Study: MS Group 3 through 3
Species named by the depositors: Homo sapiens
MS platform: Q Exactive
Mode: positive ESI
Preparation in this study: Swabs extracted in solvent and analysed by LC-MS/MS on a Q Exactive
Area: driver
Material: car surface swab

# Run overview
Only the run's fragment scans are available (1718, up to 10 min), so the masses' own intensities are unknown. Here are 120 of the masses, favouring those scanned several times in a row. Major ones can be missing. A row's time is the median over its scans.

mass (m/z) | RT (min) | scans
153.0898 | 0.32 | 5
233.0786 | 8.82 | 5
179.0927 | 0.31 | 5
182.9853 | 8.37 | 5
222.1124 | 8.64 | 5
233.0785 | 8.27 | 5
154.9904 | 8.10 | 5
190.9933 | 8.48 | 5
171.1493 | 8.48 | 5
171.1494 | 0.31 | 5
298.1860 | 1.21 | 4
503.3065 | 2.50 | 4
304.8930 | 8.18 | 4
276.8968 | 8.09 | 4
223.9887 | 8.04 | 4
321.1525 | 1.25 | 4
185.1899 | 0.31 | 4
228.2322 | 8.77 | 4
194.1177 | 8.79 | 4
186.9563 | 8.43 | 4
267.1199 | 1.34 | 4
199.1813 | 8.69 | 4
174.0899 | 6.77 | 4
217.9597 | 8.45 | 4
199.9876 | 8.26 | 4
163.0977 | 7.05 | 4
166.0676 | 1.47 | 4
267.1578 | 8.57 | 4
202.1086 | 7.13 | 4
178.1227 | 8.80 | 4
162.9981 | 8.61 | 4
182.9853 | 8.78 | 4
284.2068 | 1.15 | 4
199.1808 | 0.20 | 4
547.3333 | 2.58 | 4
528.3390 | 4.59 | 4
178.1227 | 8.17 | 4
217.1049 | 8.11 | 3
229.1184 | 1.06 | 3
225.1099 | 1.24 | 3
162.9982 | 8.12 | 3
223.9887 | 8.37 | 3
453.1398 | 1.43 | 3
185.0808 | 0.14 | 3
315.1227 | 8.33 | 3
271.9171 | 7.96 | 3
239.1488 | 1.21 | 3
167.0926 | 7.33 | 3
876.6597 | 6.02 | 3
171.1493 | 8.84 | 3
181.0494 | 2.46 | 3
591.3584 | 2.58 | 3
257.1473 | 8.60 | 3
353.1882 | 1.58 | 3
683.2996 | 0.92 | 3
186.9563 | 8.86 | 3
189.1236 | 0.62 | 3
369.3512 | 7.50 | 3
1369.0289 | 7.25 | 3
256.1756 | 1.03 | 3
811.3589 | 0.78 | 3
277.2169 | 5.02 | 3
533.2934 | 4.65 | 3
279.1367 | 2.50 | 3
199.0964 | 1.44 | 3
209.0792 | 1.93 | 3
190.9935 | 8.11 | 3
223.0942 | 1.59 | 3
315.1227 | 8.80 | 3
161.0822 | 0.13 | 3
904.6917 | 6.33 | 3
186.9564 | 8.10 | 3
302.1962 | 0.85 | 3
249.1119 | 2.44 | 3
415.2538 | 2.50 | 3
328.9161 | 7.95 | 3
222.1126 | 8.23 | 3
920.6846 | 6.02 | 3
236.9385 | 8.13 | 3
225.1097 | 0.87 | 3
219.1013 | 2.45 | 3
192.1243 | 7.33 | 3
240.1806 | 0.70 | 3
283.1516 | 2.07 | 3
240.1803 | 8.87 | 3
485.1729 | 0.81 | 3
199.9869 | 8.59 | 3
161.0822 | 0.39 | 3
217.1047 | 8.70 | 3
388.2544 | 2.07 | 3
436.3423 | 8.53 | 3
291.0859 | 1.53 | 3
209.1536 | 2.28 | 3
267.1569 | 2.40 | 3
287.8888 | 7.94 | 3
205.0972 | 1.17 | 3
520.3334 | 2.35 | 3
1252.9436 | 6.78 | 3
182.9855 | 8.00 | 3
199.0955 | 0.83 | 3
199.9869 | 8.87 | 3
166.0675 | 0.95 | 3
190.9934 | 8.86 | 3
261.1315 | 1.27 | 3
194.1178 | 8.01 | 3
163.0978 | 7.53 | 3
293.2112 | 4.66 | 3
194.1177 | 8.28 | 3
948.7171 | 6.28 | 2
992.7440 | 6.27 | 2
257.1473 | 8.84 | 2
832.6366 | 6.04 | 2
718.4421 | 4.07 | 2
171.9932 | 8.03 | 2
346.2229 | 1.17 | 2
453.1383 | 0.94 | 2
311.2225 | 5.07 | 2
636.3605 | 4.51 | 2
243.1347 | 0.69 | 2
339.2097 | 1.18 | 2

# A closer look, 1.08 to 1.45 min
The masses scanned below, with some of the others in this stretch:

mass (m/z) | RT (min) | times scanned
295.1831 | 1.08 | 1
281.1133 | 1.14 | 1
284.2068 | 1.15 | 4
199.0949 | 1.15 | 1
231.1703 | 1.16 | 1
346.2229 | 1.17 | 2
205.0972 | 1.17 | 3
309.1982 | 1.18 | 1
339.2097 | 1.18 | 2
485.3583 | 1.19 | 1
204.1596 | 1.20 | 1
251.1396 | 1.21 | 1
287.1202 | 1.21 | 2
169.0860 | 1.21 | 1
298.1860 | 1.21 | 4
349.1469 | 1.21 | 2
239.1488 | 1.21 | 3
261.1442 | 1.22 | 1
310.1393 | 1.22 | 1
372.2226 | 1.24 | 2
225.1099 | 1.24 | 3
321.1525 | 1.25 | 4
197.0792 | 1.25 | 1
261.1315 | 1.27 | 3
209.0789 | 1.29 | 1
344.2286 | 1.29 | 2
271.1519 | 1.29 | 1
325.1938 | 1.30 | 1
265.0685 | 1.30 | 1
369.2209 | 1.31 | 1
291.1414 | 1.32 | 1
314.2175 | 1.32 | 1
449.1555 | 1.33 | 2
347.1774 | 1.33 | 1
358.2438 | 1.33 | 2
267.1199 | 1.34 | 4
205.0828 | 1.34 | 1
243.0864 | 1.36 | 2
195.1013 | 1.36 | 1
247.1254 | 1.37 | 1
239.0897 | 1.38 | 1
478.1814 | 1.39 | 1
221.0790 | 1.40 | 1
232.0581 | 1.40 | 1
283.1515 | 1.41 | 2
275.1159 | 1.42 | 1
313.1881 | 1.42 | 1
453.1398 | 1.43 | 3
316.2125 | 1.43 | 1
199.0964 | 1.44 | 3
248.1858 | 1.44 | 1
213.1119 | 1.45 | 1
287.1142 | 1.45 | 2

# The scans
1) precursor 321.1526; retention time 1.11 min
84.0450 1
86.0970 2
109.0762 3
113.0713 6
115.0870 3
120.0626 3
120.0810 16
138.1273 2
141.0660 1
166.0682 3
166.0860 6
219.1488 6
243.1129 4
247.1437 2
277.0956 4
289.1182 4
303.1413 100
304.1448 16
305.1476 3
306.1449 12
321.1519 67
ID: Mass differences fit H2O to 303.1413. Low-mass fragments fit 120.0810 C8H10N+, 113.0713 C5H9N2O+. Commonly read as 120.0810 (phenylalanine immonium), though other structures fit.

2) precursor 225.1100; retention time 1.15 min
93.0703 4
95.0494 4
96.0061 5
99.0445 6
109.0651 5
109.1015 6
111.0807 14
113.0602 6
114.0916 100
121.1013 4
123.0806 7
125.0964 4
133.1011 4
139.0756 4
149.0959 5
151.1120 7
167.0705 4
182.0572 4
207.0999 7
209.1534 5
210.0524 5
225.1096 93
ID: Ion formula probably C10H18NaO4+.

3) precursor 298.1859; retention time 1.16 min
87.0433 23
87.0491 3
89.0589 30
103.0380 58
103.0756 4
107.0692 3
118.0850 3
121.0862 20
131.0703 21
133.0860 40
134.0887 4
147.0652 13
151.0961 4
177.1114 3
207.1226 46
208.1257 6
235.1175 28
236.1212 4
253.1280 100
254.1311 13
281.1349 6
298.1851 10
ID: Likely formula C12H24O7 ([M+NH4]+, ion C12H28NO7+). Estimated probability 0.97. Class: Carboxylic acids and derivatives.
Assigned peaks:
87.0433: C4H7O2+
89.0589: C4H9O2+
121.0862: C5H13O3+
131.0703: C6H11O3+
147.0652: C6H11O4+
151.0961: C6H15O4+
207.1226: C9H19O5+ (C3H9NO2 lost)
235.1175: C10H19O6+
253.1280: C10H21O7+ (C2H7N lost)
298.1851: C12H28NO7+ precursor
Chance of each structure for C12H24O7 [M+NH4]+:
48% CCOC(=O)COCCOCCOCCOCCO
52% not listed

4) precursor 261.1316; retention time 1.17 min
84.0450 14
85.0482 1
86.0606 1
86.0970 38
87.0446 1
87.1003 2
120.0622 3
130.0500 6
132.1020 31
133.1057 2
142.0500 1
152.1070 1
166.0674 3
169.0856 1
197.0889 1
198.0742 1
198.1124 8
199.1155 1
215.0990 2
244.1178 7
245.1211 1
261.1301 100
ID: Low-mass fragments fit 132.1020 C6H14NO2+, 86.0970 C5H12N+, 84.0450 C4H6NO+. Commonly read as 86.0970 (leucine or isoleucine immonium), 84.0450 (glutamate or glutamine fragment), though other structures fit.

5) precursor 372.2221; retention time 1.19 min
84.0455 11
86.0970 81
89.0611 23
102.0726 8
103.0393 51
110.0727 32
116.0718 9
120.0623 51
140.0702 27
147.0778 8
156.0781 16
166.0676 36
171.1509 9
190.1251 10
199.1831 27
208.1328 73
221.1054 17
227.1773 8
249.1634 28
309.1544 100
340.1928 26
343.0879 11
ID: Low-mass fragments fit 103.0393 C4H7O3+, 86.0970 C5H12N+. Commonly read as 86.0970 (leucine or isoleucine immonium), though other structures fit. Ranked ion formulas (unconfirmed): C15H34NO9+, score 0.25.

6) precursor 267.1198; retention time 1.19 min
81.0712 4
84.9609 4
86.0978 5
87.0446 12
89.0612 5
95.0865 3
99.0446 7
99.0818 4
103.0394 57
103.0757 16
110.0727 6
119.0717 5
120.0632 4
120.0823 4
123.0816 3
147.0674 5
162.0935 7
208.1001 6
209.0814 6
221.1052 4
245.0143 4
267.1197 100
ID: Ion formula probably C12H20NaO5+. This scan alone may not settle the call. Estimated probability 0.79.
Assigned peaks:
87.0446: C4H7O2+
95.0865: C7H11+
99.0446: C5H7O2+
103.0394: C4H7O3+
103.0757: C5H11O2+
267.1197: C12H20NaO5+ precursor

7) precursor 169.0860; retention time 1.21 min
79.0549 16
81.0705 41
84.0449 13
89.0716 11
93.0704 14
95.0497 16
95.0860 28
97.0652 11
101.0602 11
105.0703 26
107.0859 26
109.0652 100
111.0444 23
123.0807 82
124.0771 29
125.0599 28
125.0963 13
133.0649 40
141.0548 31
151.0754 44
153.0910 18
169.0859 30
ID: Ion formula C9H13O3+; adduct and structure open. Estimated probability 1.00.
Assigned peaks:
79.0549: C6H7+ (C3H6O3 lost)
81.0705: C6H9+ (C3H4O3 lost)
93.0704: C7H9+ (C2H4O3 lost)
95.0497: C6H7O+ (C3H6O2 lost)
95.0860: C7H11+ (C2H2O3 lost)
97.0652: C6H9O+ (C3H4O2 lost)
101.0602: C5H9O2+ (C4H4O lost)
105.0703: C8H9+ (CH2O2 + H2O lost)
107.0859: C8H11+ (CH2O3 lost)
109.0652: C7H9O+ (C2H4O2 lost)
111.0444: C6H7O2+ (C3H6O lost)
123.0807: C8H11O+ (CH2O2 lost)
125.0599: C7H9O2+ (C2H4O lost)
125.0963: C8H13O+ (CO2 lost)
133.0649: C9H9O+ (2 H2O lost)
141.0548: C7H9O3+ (C2H4 lost)
151.0754: C9H11O2+ (H2O lost)
169.0859: C9H13O3+ precursor
Chance of each structure for C9H12O3 [M+H]+:
18% 3-methyl-2-(3-oxobutyl)-2H-furan-5-one, CC(=O)CCC1OC(=O)C=C1C
4% Epoxyoxophorone, CC1(C)CC(=O)C2OC2(C)C1=O
3% 2-(3-oxobutyl)cyclopentane-1,3-dione, CC(=O)CCC1C(=O)CCC1=O
3% CC(=O)CCC1=C(C)COC1=O (in silico)
72% not listed

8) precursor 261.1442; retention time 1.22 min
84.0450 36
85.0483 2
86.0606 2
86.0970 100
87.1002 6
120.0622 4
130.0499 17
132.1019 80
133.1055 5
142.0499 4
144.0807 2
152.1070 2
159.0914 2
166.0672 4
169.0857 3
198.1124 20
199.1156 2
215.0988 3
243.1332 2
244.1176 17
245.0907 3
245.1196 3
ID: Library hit: gamma-Glutamylleucine; C11H20N2O5; [M+H]+; CC(C)CC(N=C(O)CCC(N)C(=O)O)C(=O)O. No standard was run, so an isomer is possible. Class: Organic acids and derivatives > Carboxylic acids and derivatives.
Assigned peaks:
84.0450: C4H6NO+
86.0606: C4H8NO+
86.0970: C5H12N+
130.0499: C5H8NO3+
132.1019: C6H14NO2+
142.0499: C6H8NO3+
152.1070: C9H14NO+
169.0857: C9H13O3+ (C2H8N2O2 lost)
198.1124: C10H16NO3+ (CH5NO2 lost)
243.1332: C11H19N2O4+ (H2O lost)
244.1176: C11H18NO5+ (NH3 lost)

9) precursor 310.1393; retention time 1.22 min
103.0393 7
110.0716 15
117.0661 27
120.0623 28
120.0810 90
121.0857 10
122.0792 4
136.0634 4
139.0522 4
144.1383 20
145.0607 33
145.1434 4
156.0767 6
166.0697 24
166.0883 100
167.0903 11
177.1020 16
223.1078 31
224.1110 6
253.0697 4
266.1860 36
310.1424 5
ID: Ion formula C14H20N3O5+; adduct and structure open.

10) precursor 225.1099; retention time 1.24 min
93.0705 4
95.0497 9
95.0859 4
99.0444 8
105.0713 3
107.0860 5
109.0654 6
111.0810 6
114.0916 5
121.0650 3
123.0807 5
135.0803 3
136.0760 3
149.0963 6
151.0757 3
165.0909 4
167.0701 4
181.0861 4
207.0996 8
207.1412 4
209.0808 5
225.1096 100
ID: Mass differences fit H2O to 207.0996. Low-mass fragments fit 114.0916 C6H12NO+, 111.0810 C7H11O+, 99.0444 C5H7O2+, 95.0859 C7H11+.

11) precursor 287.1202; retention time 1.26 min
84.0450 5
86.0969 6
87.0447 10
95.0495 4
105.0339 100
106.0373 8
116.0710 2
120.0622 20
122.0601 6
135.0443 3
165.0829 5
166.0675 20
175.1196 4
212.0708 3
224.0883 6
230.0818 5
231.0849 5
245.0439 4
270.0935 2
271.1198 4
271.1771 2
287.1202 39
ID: Low-mass fragments fit 87.0447 C4H7O2+, 86.0969 C5H12N+.

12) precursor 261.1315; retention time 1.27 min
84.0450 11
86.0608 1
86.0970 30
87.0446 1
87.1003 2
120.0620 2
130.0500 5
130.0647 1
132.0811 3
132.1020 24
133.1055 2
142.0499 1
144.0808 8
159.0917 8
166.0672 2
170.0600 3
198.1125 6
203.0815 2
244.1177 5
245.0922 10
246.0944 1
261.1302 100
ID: Low-mass fragments fit 132.1020 C6H14NO2+, 132.0811 C9H10N+, 86.0970 C5H12N+, 84.0450 C4H6NO+. Commonly read as 86.0970 (leucine or isoleucine immonium), 84.0450 (glutamate or glutamine fragment), though other structures fit.

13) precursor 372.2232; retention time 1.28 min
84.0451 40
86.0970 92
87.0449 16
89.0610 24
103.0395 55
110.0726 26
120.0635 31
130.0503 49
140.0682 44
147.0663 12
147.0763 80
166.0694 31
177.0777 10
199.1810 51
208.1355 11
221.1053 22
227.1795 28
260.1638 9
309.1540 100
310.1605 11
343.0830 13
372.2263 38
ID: Low-mass fragments fit 147.0763 C5H11N2O3+, 130.0503 C5H8NO3+, 103.0395 C4H7O3+, 87.0449 C4H7O2+, 86.0970 C5H12N+, 84.0451 C4H6NO+. Commonly read as 86.0970 (leucine or isoleucine immonium), 84.0451 (glutamate or glutamine fragment), though other structures fit.

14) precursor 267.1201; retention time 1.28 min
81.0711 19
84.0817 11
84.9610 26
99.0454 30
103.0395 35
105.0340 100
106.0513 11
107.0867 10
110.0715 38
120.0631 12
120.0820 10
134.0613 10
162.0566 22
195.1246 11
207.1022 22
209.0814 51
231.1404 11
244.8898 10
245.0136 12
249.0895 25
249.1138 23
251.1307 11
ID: Low-mass fragments fit 110.0715 C5H8N3+, 103.0395 C4H7O3+. Commonly read as 110.0715 (histidine immonium), though other structures fit.

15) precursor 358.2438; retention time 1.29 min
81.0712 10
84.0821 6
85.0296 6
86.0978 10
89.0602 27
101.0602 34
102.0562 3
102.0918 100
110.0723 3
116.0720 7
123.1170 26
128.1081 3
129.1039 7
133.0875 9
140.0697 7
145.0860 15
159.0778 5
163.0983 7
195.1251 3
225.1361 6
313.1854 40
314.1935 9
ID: Mass differences fit C2H7N to 313.1854. Low-mass fragments fit 145.0860 C7H13O3+, 123.1170 C9H15+, 102.0918 C5H12NO+, 101.0602 C5H9O2+, 89.0602 C4H9O2+. Commonly read as 89.0602 (polyethylene glycol unit), though other structures fit.

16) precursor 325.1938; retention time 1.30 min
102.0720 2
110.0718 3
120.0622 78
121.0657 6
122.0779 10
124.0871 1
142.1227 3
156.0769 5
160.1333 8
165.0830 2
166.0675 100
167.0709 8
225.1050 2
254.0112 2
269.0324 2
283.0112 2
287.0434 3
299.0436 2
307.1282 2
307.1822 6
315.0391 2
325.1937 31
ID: Low-mass fragments fit 160.1333 C8H18NO2+.

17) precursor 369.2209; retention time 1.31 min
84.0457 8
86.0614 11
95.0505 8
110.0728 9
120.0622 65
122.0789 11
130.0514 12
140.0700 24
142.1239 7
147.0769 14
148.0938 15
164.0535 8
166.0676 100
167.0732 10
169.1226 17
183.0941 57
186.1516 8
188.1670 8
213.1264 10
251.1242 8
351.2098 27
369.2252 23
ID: Mass differences fit H2O to 351.2098. Low-mass fragments fit 169.1226 C10H17O2+, 147.0769 C5H11N2O3+.

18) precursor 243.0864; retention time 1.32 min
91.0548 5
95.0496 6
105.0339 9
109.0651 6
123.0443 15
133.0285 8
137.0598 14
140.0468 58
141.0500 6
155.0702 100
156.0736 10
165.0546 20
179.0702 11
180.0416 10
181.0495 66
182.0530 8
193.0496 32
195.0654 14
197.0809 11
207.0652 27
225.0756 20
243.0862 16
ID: Likely formula C11H14O6 ([M+H]+, ion C11H15O6+). Estimated probability 0.98. Class: Organooxygen compounds.
Assigned peaks:
91.0548: C7H7+
95.0496: C6H7O+
105.0339: C7H5O+
109.0651: C7H9O+
123.0443: C7H7O2+
133.0285: C8H5O2+
137.0598: C8H9O2+
140.0468: C7H8O3+•
155.0702: C8H11O3+ (C3H4O3 lost)
165.0546: C9H9O3+ (C2H6O3 lost)
179.0702: C10H11O3+ (CH2O2 + H2O lost)
181.0495: C9H9O4+ (C2H6O2 lost)
193.0496: C10H9O4+
195.0654: C10H11O4+ (CH4O2 lost)
197.0809: C10H13O4+ (CH2O2 lost)
207.0652: C11H11O4+ (2 H2O lost)
225.0756: C11H13O5+ (H2O lost)
243.0862: C11H15O6+ precursor
Chance of each structure for C11H14O6 [M+H]+:
48% 2,3-dihydroxy-1-(4-hydroxy-3,5-dimethoxyphenyl)propan-1-one, COc1cc(C(=O)C(O)CO)cc(OC)c1O
4% methyl 2-hydroxy-2-(4-hydroxy-3,5-dimethoxyphenyl)acetate, COC(=O)C(O)c1cc(OC)c(O)c(OC)c1
48% not listed

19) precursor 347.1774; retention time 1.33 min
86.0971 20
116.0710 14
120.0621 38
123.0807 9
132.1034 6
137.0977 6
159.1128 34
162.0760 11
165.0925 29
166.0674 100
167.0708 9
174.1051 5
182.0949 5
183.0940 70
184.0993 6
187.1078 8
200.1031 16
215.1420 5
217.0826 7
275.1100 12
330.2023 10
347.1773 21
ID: Low-mass fragments fit 123.0807 C8H11O+, 116.0710 C5H10NO2+, 86.0971 C5H12N+. Commonly read as 86.0971 (leucine or isoleucine immonium), though other structures fit.

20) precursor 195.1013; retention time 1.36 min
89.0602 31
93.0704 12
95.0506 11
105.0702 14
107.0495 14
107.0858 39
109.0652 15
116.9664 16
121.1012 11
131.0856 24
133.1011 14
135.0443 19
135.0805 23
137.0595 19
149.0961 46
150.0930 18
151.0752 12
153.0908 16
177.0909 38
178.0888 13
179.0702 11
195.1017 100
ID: The ion is best explained as C11H15O3+.
Assigned peaks:
93.0704: C7H9+
105.0702: C8H9+ (C3H6O3 lost)
107.0495: C7H7O+ (C4H8O2 lost)
107.0858: C8H11+ (C3H4O3 lost)
109.0652: C7H9O+ (C4H6O2 lost)
121.1012: C9H13+ (C2H2O3 lost)
131.0856: C10H11+ (CH2O2 + H2O lost)
135.0443: C8H7O2+ (C3H8O lost)
135.0805: C9H11O+ (C2H4O2 lost)
137.0595: C8H9O2+ (C3H6O lost)
149.0961: C10H13O+ (CH2O2 lost)
151.0752: C9H11O2+ (C2H4O lost)
153.0908: C9H13O2+ (C2H2O lost)
177.0909: C11H13O2+ (H2O lost)
179.0702: C10H11O3+ (CH4 lost)
195.1017: C11H15O3+ precursor

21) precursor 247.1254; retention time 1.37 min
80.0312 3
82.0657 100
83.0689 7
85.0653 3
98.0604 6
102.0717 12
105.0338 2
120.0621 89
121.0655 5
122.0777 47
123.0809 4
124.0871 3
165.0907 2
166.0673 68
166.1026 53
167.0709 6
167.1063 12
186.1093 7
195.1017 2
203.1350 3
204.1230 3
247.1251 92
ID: Low-mass fragments fit 82.0657 C5H8N+.

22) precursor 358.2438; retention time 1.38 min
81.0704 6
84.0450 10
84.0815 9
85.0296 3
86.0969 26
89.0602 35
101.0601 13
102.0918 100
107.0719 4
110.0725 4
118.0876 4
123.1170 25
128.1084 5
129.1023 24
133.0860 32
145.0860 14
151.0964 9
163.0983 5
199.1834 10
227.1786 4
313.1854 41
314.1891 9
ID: Mass differences fit C2H7N to 313.1854. Low-mass fragments fit 123.1170 C9H15+, 102.0918 C5H12NO+, 101.0601 C5H9O2+, 89.0602 C4H9O2+, 86.0969 C5H12N+, 84.0815 C5H10N+, 84.0450 C4H6NO+, 81.0704 C6H9+. Commonly read as 89.0602 (polyethylene glycol unit), 86.0969 (leucine or isoleucine immonium), though other structures fit.

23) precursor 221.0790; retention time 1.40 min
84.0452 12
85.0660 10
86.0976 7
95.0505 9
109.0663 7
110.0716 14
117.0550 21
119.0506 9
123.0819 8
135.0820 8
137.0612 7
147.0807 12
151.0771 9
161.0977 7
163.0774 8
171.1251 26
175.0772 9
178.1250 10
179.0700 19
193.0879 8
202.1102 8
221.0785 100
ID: Low-mass fragments fit 117.0550 C5H9O3+, 84.0452 C4H6NO+. Commonly read as 84.0452 (glutamate or glutamine fragment), though other structures fit.

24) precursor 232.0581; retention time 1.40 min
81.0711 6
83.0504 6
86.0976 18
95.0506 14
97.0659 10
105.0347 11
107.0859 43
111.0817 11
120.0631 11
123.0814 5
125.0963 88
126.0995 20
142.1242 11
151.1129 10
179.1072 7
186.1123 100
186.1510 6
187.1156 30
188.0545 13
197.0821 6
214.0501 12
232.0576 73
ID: Low-mass fragments fit 123.0814 C8H11O+, 107.0859 C8H11+.

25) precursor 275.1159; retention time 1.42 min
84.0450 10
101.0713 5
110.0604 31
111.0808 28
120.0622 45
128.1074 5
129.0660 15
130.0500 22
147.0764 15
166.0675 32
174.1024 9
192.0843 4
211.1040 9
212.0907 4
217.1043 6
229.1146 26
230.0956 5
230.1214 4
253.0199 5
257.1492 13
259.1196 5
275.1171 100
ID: Mass differences fit CH3NO to 230.0956. Low-mass fragments fit 147.0764 C5H11N2O3+, 130.0500 C5H8NO3+, 129.0660 C5H9N2O2+, 128.1074 C7H14NO+, 111.0808 C7H11O+, 110.0604 C6H8NO+, 101.0713 C4H9N2O+, 84.0450 C4H6NO+. Commonly read as 84.0450 (glutamate or glutamine fragment), though other structures fit.

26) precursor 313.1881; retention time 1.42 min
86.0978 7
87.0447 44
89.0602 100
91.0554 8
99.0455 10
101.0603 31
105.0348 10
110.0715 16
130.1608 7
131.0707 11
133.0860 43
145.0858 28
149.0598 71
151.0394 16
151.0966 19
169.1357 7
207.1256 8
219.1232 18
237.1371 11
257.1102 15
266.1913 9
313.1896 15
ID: Low-mass fragments fit 101.0603 C5H9O2+, 89.0602 C4H9O2+, 87.0447 C4H7O2+. Commonly read as 89.0602 (polyethylene glycol unit), though other structures fit.

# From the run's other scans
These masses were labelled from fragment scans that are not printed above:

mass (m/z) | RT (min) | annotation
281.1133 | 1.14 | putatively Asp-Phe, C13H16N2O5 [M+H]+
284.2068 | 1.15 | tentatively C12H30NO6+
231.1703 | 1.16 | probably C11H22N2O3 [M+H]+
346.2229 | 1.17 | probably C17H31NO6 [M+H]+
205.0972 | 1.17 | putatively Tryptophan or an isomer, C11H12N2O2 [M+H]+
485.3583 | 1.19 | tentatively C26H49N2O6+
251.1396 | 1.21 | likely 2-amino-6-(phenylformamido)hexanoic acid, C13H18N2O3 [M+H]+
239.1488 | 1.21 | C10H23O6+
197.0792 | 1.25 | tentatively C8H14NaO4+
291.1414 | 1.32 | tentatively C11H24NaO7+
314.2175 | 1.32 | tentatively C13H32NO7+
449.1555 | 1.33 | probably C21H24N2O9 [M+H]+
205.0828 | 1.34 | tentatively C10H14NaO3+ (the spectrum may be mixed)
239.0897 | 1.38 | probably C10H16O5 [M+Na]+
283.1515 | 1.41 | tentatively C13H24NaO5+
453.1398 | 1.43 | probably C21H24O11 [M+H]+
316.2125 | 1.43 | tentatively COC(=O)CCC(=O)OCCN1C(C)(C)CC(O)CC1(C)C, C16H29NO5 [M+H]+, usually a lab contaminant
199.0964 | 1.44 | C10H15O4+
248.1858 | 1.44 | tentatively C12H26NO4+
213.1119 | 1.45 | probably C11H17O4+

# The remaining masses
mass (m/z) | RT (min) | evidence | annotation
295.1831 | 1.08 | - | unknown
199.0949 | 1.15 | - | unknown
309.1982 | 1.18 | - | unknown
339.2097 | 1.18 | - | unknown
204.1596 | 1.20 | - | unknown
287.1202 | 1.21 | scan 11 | unknown
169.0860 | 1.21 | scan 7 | C9H13O3+
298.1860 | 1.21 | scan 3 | probably C12H24O7 [M+NH4]+
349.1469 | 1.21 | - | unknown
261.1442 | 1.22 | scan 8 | putatively gamma-Glutamylleucine or an isomer, C11H20N2O5 [M+H]+
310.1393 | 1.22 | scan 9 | probably C14H20N3O5+
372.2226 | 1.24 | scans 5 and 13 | unknown
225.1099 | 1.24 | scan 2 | tentatively C10H18NaO4+
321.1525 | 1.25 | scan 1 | unknown
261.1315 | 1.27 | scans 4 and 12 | unknown
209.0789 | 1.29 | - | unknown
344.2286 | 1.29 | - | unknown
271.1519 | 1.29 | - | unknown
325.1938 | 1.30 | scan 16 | unknown
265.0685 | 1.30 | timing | probably [M+Na]+ of the molecule that gives 243.0864 (C11H14O6)
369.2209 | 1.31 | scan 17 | unknown
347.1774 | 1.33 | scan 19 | unknown
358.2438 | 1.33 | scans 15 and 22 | unknown
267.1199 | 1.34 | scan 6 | tentatively C12H20NaO5+
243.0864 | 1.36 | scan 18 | probably C11H14O6 [M+H]+
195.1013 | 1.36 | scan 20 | C11H15O3+
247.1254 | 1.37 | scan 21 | unknown
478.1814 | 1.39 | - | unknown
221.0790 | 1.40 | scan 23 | unknown
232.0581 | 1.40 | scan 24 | unknown
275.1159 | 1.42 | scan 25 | unknown
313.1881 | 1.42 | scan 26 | unknown
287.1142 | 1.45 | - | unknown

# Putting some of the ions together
- At 1.36 min, 2 masses probably come from one molecule, C11H14O6: 243.0864 [M+H]+ and 265.0685 [M+Na]+.